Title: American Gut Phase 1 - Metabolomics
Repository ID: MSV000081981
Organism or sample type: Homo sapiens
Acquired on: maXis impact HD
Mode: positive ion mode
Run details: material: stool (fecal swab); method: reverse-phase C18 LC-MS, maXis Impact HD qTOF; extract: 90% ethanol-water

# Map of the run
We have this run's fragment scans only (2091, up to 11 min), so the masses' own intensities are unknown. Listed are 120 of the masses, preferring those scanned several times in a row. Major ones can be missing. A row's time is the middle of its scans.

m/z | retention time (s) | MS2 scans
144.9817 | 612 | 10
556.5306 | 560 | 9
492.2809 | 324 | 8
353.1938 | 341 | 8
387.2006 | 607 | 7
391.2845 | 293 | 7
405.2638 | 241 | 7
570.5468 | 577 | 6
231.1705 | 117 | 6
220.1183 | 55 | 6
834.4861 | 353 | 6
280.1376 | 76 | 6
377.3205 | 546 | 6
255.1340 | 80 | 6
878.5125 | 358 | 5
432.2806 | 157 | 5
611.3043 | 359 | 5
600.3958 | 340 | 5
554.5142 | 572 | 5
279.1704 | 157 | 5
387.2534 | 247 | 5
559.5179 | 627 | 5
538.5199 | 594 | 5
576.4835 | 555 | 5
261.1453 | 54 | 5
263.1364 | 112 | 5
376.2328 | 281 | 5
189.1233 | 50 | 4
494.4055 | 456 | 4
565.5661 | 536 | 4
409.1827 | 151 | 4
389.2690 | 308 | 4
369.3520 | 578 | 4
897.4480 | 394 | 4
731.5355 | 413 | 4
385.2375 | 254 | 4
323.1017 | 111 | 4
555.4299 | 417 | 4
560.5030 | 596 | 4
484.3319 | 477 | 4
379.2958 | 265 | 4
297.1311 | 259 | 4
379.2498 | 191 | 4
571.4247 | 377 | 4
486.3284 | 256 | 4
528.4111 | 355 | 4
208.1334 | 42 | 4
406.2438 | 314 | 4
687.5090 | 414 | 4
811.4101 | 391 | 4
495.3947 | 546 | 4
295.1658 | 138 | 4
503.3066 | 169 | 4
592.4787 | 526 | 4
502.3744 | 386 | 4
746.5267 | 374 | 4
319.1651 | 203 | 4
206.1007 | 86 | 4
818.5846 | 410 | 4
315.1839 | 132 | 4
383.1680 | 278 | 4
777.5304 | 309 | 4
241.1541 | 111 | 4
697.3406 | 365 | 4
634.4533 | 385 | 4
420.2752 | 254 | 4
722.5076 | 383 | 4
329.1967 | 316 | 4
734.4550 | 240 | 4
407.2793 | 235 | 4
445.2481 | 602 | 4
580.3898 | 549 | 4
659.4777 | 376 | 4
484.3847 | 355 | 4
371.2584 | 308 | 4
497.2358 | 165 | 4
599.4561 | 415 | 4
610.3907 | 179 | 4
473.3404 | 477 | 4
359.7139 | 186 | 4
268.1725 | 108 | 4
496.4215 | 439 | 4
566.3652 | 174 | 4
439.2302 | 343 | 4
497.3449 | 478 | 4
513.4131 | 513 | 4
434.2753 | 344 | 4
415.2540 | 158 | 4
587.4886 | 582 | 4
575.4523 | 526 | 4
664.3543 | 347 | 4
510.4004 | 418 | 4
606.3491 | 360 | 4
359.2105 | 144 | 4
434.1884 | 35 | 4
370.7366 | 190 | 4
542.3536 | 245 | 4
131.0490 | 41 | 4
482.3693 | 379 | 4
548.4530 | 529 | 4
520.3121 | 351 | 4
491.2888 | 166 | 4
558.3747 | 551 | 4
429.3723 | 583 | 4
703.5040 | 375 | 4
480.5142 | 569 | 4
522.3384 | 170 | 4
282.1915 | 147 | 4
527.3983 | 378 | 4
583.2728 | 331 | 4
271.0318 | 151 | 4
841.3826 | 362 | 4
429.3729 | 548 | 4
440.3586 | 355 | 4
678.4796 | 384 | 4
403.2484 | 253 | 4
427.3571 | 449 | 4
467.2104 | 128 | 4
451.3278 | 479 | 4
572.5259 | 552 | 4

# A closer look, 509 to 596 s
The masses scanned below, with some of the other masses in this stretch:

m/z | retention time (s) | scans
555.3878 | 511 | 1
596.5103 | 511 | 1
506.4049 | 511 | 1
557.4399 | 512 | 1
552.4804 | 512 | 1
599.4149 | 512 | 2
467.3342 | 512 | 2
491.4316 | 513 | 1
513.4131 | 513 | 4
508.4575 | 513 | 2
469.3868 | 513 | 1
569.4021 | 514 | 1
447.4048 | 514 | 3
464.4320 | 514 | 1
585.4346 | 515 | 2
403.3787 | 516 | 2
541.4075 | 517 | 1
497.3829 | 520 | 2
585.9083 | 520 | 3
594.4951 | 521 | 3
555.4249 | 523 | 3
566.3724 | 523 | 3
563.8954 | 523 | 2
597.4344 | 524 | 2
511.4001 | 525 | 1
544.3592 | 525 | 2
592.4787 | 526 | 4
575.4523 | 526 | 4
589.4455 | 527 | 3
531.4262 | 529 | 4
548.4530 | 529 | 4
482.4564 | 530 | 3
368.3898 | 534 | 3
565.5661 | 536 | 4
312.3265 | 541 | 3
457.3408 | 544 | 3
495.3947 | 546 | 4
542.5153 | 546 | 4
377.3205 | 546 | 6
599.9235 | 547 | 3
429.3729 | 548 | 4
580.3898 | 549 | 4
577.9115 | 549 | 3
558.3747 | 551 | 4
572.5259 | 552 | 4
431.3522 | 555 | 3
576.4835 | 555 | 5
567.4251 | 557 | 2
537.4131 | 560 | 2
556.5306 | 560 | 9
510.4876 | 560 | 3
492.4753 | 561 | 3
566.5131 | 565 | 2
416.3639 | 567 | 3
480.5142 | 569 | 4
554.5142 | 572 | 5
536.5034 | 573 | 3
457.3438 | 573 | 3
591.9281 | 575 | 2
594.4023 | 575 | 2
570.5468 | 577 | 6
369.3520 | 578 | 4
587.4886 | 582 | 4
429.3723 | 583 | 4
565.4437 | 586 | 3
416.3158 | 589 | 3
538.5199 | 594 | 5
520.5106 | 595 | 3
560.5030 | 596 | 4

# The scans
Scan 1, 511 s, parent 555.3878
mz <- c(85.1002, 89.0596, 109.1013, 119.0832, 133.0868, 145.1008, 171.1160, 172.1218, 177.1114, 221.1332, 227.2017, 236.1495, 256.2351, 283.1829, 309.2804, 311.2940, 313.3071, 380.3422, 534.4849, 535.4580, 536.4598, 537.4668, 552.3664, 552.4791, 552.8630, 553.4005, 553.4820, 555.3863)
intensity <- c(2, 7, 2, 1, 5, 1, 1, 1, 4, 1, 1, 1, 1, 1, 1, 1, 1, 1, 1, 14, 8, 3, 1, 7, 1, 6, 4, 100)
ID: Small ions: 171.1160 C13H15+, 145.1008 C11H13+, 109.1013 C8H13+, 89.0596 C4H9O2+, 85.1002 C6H13+. Possible markers: 89.0596 (polyethylene glycol unit). Formula: undetermined. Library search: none.

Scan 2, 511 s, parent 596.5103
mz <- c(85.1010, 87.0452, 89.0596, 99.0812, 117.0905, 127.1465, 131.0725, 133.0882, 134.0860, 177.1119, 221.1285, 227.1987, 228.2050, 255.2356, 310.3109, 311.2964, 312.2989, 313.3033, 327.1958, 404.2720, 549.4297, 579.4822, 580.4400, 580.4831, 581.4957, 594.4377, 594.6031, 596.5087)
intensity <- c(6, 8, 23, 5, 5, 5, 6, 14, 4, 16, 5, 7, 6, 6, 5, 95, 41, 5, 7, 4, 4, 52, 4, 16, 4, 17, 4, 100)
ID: Best ion formula, uncertain: C32H70NO8+. A better scan would help confirm this.

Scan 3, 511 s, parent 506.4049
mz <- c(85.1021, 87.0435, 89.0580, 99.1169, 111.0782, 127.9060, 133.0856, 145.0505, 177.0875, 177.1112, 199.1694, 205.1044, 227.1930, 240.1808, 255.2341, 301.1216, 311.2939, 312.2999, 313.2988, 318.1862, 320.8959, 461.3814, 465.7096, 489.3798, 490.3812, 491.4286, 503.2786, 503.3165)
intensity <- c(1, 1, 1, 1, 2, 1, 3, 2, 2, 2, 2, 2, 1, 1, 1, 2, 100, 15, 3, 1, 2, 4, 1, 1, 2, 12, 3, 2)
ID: Ion C27H56NO7+, likely [M+NH4]+ of C27H52O7; structure open.
Peak assignments:
461.3814 C26H53O6+ (loss of CH3NO)
311.2939 C20H39O2+
Chance of each structure for C27H52O7 [M+NH4]+:
CCCCCCCCCCCCCCCCCC(=O)OCCOCCOCCOCCC(=O)O: 22%
CCCCCCCCCCCCCCCCCC(=O)OCCOCCOCCOCCOC=O (in silico): 3%
something else: 75%

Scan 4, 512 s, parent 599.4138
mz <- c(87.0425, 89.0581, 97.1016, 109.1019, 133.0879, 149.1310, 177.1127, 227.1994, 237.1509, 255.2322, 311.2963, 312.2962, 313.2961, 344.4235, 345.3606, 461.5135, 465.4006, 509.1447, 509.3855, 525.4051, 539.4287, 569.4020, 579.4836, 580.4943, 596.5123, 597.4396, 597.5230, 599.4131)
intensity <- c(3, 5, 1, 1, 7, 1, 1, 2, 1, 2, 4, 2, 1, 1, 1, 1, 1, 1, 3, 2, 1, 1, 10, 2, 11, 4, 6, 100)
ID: Best ion formula, uncertain: C33H59O9+. A better scan would help confirm this.

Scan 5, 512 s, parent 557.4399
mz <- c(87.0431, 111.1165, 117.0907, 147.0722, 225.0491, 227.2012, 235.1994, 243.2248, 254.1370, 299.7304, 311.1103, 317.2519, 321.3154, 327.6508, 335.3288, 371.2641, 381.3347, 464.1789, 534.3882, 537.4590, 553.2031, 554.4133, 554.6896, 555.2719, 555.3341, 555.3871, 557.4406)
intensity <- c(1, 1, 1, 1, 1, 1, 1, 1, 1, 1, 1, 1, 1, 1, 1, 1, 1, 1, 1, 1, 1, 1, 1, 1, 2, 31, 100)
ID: Best ion formula, uncertain: C30H62NaO7+. Another ion of the same compound would help confirm this.

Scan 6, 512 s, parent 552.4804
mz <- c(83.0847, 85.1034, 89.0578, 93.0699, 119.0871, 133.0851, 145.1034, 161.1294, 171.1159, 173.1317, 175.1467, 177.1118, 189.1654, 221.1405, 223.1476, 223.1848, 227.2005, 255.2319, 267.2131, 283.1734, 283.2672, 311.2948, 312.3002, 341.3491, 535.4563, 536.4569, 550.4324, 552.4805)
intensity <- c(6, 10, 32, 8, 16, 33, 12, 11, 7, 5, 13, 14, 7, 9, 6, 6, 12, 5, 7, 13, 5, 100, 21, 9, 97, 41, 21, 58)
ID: Ion C30H66NO7+, likely [M+NH4]+ of C30H62O7; structure open.

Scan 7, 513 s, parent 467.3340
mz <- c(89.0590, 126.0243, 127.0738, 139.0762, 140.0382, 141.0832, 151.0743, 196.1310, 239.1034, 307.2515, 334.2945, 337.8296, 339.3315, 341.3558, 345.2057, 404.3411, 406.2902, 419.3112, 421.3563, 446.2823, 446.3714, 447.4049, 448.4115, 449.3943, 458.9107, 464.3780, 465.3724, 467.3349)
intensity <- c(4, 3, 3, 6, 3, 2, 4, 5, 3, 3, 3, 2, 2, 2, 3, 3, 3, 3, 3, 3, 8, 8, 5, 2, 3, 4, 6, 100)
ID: Best ion formula, uncertain: C25H48NaO6+. Another ion of the same compound would help confirm this.

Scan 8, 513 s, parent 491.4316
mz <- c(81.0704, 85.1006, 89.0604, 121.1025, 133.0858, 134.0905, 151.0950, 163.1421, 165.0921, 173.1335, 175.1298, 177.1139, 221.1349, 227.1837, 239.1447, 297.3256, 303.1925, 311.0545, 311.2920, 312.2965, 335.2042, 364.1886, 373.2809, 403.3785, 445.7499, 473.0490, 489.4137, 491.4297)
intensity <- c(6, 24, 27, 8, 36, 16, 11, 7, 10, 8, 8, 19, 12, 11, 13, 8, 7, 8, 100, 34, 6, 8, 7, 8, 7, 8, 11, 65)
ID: Ion formula C28H59O6+; adduct and structure open. A better scan would help confirm this. Much of the strong signal is not assigned to this ion.

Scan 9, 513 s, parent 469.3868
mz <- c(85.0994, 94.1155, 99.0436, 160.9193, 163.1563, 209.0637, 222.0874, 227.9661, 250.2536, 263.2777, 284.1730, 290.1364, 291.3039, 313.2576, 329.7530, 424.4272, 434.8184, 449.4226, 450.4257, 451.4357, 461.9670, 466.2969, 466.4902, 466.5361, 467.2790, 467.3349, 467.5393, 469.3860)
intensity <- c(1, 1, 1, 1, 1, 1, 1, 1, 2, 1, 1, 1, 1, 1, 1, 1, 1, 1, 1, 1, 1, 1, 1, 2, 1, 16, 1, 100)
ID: Best ion formula, uncertain: C26H54NaO5+. Another ion of the same compound would help confirm this.

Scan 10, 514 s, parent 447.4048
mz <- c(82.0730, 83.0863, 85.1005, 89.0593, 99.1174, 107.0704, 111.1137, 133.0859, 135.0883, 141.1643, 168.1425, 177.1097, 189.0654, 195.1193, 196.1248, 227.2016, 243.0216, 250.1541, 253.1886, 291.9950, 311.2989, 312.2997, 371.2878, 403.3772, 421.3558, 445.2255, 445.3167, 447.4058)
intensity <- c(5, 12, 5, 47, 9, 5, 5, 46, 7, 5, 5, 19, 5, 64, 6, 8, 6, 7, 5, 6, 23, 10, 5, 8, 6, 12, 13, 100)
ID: Best ion formula, uncertain: C26H55O5+. A better scan would help confirm this.

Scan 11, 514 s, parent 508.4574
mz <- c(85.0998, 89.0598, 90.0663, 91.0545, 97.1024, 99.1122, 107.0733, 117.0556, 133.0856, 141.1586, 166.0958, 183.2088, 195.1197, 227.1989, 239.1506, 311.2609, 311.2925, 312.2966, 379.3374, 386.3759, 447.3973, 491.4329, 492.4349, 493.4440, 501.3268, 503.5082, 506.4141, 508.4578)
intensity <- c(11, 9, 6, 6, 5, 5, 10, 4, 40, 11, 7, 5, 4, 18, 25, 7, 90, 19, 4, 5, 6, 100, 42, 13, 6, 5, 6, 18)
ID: Best ion formula, uncertain: C28H62NO6+. Another ion of the same compound would help confirm this.

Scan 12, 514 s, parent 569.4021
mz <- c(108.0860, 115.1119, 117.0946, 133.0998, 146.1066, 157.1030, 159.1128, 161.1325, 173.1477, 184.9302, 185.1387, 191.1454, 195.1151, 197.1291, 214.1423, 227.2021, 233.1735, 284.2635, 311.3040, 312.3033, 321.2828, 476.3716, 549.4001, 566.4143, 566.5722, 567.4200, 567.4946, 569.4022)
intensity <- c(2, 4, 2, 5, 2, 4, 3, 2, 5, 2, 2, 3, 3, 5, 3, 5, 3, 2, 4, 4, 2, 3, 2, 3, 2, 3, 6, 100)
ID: Best ion formula, uncertain: C30H58NaO8+. A better scan would help confirm this.

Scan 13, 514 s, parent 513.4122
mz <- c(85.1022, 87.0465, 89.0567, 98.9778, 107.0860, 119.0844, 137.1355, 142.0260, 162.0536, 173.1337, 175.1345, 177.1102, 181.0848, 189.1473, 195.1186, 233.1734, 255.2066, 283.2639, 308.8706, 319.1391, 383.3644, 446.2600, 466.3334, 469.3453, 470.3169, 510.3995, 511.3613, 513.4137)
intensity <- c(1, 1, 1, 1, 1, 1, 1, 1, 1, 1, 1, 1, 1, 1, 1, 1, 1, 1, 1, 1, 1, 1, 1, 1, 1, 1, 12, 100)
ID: Best ion formula, uncertain: C28H58NaO6+. Another ion of the same compound would help confirm this.

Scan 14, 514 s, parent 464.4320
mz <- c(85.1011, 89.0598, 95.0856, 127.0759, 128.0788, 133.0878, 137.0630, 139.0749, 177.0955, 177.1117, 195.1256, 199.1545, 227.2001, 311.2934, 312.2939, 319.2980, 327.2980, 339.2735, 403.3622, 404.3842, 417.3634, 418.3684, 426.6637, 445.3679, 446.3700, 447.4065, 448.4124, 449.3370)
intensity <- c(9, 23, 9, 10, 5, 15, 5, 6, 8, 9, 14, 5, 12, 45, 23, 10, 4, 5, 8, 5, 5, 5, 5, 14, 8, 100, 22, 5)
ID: Best ion formula, uncertain: C26H58NO5+. Another ion of the same compound would help confirm this.

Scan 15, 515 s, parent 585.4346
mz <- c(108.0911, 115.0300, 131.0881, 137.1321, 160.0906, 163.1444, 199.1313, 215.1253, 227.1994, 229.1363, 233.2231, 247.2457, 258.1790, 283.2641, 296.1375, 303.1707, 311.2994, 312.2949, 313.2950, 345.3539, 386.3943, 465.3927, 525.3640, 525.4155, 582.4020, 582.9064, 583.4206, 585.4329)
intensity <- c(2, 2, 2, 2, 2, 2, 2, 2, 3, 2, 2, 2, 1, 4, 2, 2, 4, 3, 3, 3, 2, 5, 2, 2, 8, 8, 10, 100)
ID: Best ion formula, uncertain: C31H62NaO8+. A better scan would help confirm this.

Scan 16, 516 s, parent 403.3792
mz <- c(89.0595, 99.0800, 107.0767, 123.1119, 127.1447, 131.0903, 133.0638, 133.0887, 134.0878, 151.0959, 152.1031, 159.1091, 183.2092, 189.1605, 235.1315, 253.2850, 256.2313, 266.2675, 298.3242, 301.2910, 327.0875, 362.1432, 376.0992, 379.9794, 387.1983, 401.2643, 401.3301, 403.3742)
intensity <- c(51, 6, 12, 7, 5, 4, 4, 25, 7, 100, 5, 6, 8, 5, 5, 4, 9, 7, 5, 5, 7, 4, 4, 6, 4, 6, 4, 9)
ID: Ion C24H51O4+, likely [M+H]+ of C24H50O4; structure open. A better scan would help confirm this.
Peak assignments:
403.3742 precursor
151.0959 C6H15O4+
99.0800 C6H11O+
Chance of each structure for C24H50O4 [M+H]+:
2-[2-(2-octadecoxyethoxy)ethoxy]ethanol, CCCCCCCCCCCCCCCCCCOCCOCCOCCO: 35%
something else: 65%

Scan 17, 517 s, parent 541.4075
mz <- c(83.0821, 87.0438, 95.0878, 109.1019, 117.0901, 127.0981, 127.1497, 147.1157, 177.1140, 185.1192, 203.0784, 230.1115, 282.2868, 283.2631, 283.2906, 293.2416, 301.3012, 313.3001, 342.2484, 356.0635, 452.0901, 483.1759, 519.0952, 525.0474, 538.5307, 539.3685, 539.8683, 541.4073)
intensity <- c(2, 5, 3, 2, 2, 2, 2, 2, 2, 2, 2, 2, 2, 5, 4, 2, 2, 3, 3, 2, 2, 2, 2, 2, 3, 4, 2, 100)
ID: Best ion formula, uncertain: C29H58NaO7+. Another ion of the same compound would help confirm this.

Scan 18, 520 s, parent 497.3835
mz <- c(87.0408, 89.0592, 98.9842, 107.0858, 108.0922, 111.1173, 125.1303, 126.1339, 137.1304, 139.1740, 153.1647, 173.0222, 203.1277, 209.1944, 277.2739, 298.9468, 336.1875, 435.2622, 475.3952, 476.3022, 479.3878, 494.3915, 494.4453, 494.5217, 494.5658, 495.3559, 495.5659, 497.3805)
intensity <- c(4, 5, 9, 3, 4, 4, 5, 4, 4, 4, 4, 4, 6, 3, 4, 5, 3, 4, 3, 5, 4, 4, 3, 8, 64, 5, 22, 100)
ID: Small ions: 111.1173 C8H15+, 89.0592 C4H9O2+. Formula: undetermined. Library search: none.

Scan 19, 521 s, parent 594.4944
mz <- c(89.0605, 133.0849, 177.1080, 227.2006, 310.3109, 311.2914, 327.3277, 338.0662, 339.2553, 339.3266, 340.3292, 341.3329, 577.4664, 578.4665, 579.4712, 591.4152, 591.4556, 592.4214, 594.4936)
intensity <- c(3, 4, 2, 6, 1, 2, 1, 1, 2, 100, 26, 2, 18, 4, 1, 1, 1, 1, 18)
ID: Ion C32H68NO8+, likely [M+NH4]+ of C32H64O8; structure open. Much of the strong signal is not assigned to this ion.

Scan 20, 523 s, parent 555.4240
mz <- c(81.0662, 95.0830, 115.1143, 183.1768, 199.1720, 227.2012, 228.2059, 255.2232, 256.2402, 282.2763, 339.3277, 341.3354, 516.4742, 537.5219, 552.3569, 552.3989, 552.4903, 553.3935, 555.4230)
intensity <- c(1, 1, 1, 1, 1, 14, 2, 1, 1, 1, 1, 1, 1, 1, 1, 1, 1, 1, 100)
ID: [M+Na]+ of C30H60O7; a weak lead is CCCCCCCCCCCC(=O)OCCOCCOCCOCCOCCOCCCCCCCC or something close to it. A better scan would help confirm this.
Peak assignments:
555.4230 precursor
227.2012 C14H27O2+

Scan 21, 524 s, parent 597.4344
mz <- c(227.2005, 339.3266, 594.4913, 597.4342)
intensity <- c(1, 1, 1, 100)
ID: Best ion formula, uncertain: C32H62NaO8+. Another ion of the same compound would help confirm this.
Peak assignments:
597.4342 precursor
339.3266 C22H43O2+
227.2005 C14H27O2+

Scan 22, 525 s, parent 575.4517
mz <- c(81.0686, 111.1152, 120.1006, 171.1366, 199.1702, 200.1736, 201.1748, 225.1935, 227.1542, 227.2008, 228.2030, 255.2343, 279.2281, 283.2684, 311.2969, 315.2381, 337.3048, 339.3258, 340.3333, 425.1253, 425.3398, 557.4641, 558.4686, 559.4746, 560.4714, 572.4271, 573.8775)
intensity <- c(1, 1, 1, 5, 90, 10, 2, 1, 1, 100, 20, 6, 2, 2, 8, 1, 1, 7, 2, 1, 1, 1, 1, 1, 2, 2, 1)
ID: Best ion formula, uncertain: C32H63O8+. A better scan would help confirm this.

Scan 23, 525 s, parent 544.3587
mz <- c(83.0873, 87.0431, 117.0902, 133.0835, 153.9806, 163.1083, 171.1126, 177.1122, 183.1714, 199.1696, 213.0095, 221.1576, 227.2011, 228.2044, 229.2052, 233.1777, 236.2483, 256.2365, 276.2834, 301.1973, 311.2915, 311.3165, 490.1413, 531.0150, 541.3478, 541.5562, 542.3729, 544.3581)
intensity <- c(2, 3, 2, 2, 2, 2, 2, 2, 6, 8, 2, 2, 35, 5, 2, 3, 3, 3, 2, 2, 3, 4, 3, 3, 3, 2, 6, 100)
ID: Small ions: 87.0431 C4H7O2+. Formula: undetermined. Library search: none.

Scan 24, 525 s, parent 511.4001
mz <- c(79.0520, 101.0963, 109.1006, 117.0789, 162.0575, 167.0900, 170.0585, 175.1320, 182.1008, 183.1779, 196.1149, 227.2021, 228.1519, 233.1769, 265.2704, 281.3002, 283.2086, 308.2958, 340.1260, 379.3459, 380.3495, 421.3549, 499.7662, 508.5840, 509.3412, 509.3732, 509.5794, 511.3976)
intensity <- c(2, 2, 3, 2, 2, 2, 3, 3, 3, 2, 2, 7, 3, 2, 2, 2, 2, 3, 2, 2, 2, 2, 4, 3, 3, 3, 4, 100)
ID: Best ion formula, uncertain: C28H56NaO6+. A better scan would help confirm this.

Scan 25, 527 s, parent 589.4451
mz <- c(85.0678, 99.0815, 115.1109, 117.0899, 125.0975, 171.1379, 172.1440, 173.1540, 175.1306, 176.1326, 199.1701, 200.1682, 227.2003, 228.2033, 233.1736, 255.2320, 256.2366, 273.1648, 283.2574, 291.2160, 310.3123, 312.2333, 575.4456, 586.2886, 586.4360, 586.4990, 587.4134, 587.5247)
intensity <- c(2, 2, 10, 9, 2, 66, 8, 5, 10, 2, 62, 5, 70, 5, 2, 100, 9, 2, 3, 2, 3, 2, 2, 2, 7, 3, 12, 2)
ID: Best ion formula, uncertain: C36H61O6+. A better scan would help confirm this.
Peak assignments:
255.2320 C16H31O2+
227.2003 C14H27O2+
199.1701 C12H23O2+
173.1540 C10H21O2+
171.1379 C10H19O2+
117.0899 C6H13O2+
115.1109 C7H15O+

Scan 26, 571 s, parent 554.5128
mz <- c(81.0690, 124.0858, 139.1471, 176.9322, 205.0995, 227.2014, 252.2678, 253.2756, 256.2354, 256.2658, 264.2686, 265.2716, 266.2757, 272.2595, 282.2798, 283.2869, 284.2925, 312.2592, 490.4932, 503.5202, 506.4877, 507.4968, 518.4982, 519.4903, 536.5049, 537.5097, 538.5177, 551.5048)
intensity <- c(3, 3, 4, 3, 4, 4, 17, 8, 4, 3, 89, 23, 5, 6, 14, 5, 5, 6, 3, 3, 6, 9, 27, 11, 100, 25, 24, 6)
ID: Ion C34H68NO4+, likely [M+H]+ of C34H67NO4; structure open. Class: Organooxygen compounds.
Peak assignments:
536.5049 C34H66NO3+ (loss of H2O)
284.2925 C18H38NO+
282.2798 C18H36NO+
272.2595 C16H34NO2+
264.2686 C18H34N+
252.2678 C17H34N+
139.1471 C10H19+

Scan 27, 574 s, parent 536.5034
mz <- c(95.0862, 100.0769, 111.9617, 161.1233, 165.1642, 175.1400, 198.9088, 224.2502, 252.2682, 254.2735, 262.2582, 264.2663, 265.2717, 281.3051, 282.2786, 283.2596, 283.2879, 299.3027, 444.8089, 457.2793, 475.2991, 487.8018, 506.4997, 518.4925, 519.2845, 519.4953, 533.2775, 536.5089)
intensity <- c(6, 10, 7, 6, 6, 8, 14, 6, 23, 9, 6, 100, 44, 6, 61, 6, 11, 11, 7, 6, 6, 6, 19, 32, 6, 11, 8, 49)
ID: Appears at about the same time as scan 26, and the two masses fit one molecule, C34H67NO4, as [M+H]+ there and [M+H-H2O]+ here. From this scan alone: [M+H]+ of Cer 18:1;O2/16:1, C34H65NO3 (rule-based lipid annotation).
Peak assignments:
536.5089 precursor
518.4925 C34H64NO2+ (loss of H2O)
282.2786 C18H36NO+
252.2682 C17H34N+
165.1642 C12H21+
95.0862 C7H11+

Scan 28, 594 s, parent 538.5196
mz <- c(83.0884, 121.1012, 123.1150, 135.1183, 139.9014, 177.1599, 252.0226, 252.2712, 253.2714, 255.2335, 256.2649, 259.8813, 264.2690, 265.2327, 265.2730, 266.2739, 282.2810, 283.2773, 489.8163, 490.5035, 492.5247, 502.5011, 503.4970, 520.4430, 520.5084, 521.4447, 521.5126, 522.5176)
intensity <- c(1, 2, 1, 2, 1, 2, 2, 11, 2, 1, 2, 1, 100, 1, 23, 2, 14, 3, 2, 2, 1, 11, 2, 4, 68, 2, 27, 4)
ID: Fragments are those of a ceramide. Mass fits Cer 18:1;O2/16:0, C34H67NO3, as [M+H]+.
Peak assignments:
520.5084 C34H66NO2+ (loss of H2O)
264.2690 C18H34N+

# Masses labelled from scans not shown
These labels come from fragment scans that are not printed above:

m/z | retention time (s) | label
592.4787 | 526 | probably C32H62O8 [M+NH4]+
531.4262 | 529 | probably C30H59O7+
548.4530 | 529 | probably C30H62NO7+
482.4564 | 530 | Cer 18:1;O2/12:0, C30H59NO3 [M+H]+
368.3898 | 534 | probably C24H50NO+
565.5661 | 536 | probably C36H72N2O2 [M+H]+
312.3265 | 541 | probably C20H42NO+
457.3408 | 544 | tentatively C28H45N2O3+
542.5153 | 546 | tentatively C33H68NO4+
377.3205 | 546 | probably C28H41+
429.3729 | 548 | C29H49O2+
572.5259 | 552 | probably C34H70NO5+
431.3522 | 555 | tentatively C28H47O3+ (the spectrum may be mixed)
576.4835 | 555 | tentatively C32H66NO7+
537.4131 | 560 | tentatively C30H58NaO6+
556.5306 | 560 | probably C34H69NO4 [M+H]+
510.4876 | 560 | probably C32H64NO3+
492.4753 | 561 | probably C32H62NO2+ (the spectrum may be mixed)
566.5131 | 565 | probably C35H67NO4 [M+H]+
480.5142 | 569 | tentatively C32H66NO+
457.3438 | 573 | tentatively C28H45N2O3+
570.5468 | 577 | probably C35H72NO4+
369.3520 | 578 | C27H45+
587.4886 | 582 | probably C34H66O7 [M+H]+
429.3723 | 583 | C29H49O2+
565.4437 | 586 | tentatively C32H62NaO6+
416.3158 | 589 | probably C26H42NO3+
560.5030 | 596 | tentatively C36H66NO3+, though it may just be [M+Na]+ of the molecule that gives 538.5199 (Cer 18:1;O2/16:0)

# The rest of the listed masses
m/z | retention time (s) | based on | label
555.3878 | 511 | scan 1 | unknown
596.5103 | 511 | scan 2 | tentatively C32H70NO8+
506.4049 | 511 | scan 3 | probably C27H52O7 [M+NH4]+
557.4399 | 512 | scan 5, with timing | probably [M+Na]+ of the molecule that gives 552.4804 (C30H62O7)
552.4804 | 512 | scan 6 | probably C30H62O7 [M+NH4]+
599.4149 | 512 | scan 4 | tentatively C33H59O9+
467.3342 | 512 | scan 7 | tentatively C25H48NaO6+
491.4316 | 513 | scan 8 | probably C28H59O6+ (the spectrum may be mixed)
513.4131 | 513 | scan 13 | tentatively C28H58NaO6+
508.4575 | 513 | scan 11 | tentatively C28H62NO6+
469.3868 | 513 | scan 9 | tentatively C26H54NaO5+
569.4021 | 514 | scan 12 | tentatively C30H58NaO8+
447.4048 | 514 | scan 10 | tentatively C26H55O5+
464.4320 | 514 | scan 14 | tentatively C26H58NO5+
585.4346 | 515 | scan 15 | tentatively C31H62NaO8+
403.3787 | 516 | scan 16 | probably C24H50O4 [M+H]+
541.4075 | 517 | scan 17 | tentatively C29H58NaO7+
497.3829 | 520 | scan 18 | unknown
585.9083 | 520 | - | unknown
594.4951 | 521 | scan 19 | probably C32H64O8 [M+NH4]+ (the spectrum may be mixed)
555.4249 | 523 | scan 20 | tentatively CCCCCCCCCCCC(=O)OCCOCCOCCOCCOCCOCCCCCCCC or an isomer, C30H60O7 [M+Na]+, usually a lab contaminant
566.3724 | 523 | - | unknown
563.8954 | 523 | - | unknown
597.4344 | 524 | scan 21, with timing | probably [M+Na]+ of the molecule that gives 592.4787 (C32H62O8)
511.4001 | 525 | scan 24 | tentatively C28H56NaO6+
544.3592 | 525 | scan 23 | unknown
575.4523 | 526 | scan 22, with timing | probably [M+H]+ of the molecule that gives 592.4787 (C32H62O8)
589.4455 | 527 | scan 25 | tentatively C36H61O6+
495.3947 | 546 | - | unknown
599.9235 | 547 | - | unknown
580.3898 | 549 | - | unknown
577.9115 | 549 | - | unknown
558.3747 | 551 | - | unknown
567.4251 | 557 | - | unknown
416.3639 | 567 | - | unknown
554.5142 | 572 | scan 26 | probably C34H67NO4 [M+H]+
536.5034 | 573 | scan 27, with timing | Cer 18:1;O2/16:1, C34H65NO3 [M+H]+, though it may just be [M+H-H2O]+ of the molecule that gives 554.5142 (C34H67NO4)
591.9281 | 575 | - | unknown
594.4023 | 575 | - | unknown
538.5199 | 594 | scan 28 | Cer 18:1;O2/16:0, C34H67NO3 [M+H]+
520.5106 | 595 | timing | probably [M+H-H2O]+ of the molecule that gives 538.5199 (Cer 18:1;O2/16:0)

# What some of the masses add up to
- At 512 s, 2 masses probably come from one molecule, C30H62O7: 552.4804 [M+NH4]+ and 557.4399 [M+Na]+.
- At 526 s, 3 masses probably come from one molecule, C32H62O8: 592.4787 [M+NH4]+, 575.4523 [M+H]+ and 597.4344 [M+Na]+.
- At 594 s, 2 masses probably come from one molecule, Cer 18:1;O2/16:0 (C34H67NO3): 538.5199 [M+H]+ and 520.5106 [M+H-H2O]+.